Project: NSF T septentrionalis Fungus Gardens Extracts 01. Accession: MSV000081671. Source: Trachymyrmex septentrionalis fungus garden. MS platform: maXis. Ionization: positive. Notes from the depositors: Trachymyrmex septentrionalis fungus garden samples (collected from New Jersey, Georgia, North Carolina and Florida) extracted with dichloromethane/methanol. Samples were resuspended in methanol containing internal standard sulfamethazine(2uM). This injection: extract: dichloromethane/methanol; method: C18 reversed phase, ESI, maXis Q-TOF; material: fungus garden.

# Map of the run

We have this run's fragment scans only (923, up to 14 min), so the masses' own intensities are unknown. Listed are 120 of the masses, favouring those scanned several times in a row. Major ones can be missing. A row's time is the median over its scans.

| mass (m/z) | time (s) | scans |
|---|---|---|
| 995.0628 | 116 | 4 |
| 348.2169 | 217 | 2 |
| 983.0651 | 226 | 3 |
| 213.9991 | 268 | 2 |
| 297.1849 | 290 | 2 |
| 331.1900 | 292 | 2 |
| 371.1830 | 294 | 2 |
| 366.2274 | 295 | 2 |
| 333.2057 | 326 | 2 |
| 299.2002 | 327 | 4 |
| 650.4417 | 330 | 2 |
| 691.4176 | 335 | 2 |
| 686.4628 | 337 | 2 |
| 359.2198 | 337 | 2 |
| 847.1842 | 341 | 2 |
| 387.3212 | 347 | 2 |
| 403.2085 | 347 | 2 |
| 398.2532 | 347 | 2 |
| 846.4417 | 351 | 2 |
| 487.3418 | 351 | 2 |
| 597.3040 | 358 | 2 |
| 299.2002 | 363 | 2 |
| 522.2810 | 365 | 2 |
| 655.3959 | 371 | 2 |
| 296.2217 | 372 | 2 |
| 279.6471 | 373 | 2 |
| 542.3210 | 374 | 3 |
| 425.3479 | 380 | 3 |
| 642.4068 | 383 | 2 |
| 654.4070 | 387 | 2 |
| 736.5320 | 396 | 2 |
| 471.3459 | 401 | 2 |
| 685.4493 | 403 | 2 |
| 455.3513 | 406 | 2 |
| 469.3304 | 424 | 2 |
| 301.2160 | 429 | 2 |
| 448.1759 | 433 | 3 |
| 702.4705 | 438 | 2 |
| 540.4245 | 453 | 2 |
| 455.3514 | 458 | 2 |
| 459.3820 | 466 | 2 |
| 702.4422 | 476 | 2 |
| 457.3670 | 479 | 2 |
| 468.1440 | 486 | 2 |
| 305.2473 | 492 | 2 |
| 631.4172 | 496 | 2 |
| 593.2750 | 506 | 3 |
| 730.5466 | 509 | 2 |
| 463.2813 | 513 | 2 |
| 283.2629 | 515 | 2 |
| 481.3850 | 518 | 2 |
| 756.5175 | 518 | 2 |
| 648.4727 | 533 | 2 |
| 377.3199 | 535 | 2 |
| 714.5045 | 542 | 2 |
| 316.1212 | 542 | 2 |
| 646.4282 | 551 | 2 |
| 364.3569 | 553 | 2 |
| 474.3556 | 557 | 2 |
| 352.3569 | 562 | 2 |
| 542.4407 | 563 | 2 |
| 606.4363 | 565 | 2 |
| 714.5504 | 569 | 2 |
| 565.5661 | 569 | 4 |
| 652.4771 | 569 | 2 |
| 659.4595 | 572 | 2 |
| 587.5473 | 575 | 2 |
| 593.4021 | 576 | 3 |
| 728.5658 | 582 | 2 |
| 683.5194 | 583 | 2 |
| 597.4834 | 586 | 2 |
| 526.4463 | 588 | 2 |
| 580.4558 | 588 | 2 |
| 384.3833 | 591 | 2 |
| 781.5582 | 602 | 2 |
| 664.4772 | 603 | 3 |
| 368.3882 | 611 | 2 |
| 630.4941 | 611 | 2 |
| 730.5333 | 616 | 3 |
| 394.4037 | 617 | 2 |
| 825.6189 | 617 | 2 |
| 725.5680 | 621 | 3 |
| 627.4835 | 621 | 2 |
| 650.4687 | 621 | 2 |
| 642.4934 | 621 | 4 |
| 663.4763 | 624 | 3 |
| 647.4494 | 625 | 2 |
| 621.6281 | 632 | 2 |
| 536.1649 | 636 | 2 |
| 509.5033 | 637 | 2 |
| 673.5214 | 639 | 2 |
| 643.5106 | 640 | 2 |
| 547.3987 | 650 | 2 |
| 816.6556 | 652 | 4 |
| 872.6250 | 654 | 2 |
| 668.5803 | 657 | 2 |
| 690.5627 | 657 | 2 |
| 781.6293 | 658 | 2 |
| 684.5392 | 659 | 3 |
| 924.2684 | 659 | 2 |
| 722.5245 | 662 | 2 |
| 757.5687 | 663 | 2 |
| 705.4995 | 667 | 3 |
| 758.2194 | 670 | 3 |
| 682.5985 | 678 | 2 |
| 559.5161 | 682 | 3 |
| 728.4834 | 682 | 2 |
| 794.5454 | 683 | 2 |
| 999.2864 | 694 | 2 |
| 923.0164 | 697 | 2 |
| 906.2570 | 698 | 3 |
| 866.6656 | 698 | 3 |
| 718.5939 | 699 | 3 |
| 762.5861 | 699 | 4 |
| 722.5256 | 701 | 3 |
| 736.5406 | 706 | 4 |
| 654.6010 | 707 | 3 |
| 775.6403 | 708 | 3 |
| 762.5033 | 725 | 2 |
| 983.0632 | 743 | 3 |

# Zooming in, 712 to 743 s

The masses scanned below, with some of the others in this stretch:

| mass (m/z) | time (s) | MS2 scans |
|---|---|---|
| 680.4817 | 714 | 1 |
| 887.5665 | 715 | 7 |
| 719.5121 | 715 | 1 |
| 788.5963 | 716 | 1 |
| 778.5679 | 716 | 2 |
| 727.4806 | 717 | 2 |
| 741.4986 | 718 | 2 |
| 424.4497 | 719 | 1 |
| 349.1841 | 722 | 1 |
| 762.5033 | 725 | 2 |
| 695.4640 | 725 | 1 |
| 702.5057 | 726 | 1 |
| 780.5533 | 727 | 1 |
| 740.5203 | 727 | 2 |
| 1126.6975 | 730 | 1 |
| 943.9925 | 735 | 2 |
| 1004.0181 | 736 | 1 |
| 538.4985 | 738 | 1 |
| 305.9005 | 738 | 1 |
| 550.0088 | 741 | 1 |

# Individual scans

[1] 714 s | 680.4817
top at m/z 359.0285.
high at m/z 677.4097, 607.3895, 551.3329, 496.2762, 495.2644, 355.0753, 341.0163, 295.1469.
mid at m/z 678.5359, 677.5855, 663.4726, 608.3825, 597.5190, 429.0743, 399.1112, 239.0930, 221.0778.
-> Reads as siloxane background ion. A better scan would help confirm this.

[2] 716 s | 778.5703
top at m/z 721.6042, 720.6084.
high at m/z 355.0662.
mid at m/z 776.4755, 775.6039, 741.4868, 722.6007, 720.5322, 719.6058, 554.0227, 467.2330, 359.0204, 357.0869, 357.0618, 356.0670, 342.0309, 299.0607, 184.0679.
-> Ion formula probably C45H81NO7P+. A better scan would help confirm this. Much of the strong signal is not assigned to this ion.

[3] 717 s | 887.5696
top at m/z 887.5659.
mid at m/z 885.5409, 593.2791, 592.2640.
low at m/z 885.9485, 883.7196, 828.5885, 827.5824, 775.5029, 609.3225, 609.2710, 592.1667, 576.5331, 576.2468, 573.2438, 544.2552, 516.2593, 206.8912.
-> Ion formula probably C55H75N4O6+. A better scan would help confirm this.

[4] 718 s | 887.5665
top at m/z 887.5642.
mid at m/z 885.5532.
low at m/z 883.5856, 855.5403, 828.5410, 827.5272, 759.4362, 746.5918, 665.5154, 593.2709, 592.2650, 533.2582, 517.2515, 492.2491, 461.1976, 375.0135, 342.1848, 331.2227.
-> Ion formula probably C55H75N4O6+.

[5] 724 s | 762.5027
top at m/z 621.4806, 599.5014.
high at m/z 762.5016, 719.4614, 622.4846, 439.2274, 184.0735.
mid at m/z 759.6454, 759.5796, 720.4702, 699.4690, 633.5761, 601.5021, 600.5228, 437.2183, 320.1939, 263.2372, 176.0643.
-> Ion formula probably C41H74NNaO8P+.
Annotated peaks:
- 263.2372 C18H31O+
- 699.4690 C40H69NaO6P+
- 719.4614 C39H69NaO8P+
- 720.4702 C39H70NaO8P+•
- 762.5016 C41H74NNaO8P+ (precursor)

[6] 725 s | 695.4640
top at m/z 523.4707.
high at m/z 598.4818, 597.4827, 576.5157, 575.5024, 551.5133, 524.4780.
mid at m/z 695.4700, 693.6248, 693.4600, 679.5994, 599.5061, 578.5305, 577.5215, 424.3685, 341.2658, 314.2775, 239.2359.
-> Tentatively the lipid PA 34:2 (C37H69O8P, [M+Na]+). A better scan would help confirm this.
Annotated peaks:
- 239.2359 C16H31O+
- 341.2658 C18H38NaO4+
- 424.3685 C28H49NaO+•
- 575.5024 C35H68NaO4+
- 597.4827 C37H66NaO4+

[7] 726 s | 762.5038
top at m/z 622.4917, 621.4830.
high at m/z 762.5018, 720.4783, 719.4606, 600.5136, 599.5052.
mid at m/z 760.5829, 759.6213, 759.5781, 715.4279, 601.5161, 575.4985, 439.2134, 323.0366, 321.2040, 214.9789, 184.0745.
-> Ion formula probably C41H74NNaO8P+.
Annotated peaks:
- 321.2040 C17H30NaO4+
- 439.2134 C22H34NO6P+•
- 575.4985 C35H68NaO4+
- 599.5052 C39H67O4+
- 621.4830 C39H66NaO4+
- 622.4917 C35H70NNaO4P+
- 719.4606 C39H69NaO8P+
- 762.5018 C41H74NNaO8P+ (precursor)

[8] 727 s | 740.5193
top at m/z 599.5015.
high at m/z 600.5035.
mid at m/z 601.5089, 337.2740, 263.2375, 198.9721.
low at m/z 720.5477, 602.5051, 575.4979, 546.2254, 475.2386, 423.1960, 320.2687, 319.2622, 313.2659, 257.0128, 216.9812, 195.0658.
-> Level 3: PE 36:4 | C41H74NO8P | [M+H]+. Only the total of carbons and double bonds is known.
Annotated peaks:
- 263.2375 C18H31O+
- 337.2740 C21H37O3+
- 599.5015 C39H67O4+

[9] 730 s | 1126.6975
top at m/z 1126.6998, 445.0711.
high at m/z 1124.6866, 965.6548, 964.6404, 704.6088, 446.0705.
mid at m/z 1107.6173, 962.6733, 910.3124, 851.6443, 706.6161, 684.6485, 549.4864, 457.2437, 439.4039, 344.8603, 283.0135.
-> [M+Na]+ of C54H106NO19P; a weak lead is MIPC-D (C24), CCCCCCCCCCCCCCCCCCCCCC(O)C(O)C(=O)NC(COP(=O)(O)OC1C(O)C(O)C(O)C(O)C1OC1OC(CO)C(O)C(O)C1O)C(O)C(O)CCCCCCCCCCCCCC or something close to it. Another ion of the same compound would help confirm this.
Annotated peaks:
- 457.2437 C23H37O9+
- 684.6485 C42H86NO5+
- 706.6161 C40H84NO8+
- 851.6443 C46H91O13+
- 1126.6998 C54H106NNaO19P+ (precursor)

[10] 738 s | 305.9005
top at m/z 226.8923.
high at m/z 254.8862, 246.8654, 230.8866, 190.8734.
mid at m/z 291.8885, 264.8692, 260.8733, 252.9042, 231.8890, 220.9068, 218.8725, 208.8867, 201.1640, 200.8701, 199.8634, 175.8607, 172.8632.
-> Reads as inorganic or metal-containing ion.

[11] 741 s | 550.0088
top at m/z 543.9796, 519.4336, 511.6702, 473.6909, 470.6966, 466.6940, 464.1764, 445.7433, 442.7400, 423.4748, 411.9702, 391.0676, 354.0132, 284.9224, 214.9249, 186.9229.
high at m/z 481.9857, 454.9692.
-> Reads as inorganic or metal-containing ion.

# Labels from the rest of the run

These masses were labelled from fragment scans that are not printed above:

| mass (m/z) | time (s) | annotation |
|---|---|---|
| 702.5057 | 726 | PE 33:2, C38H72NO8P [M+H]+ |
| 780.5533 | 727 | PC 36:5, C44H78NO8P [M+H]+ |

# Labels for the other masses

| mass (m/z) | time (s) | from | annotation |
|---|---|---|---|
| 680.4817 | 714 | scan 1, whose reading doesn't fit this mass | unknown |
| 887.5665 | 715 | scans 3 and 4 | tentatively C55H75N4O6+ |
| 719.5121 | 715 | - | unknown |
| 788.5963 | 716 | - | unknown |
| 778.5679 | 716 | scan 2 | tentatively C45H81NO7P+ (the spectrum may be mixed) |
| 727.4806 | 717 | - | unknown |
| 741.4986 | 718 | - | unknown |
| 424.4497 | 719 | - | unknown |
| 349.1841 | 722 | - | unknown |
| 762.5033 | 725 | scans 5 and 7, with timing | probably [M+Na]+ of the molecule that gives 740.5203 (PE 36:4) |
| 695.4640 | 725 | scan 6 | tentatively PA 34:2, C37H69O8P [M+Na]+ |
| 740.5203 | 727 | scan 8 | PE 36:4, C41H74NO8P [M+H]+ |
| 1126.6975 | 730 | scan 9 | tentatively MIPC-D (C24) or an isomer, C54H106NO19P [M+Na]+ |
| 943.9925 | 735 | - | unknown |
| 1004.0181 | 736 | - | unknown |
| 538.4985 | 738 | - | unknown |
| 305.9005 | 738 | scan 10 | probably an inorganic or metal-containing ion |
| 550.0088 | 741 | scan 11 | probably an inorganic or metal-containing ion |

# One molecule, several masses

- At 727 s, 2 masses probably come from one molecule, PE 36:4 (C41H74NO8P): 740.5203 [M+H]+ and 762.5033 [M+Na]+.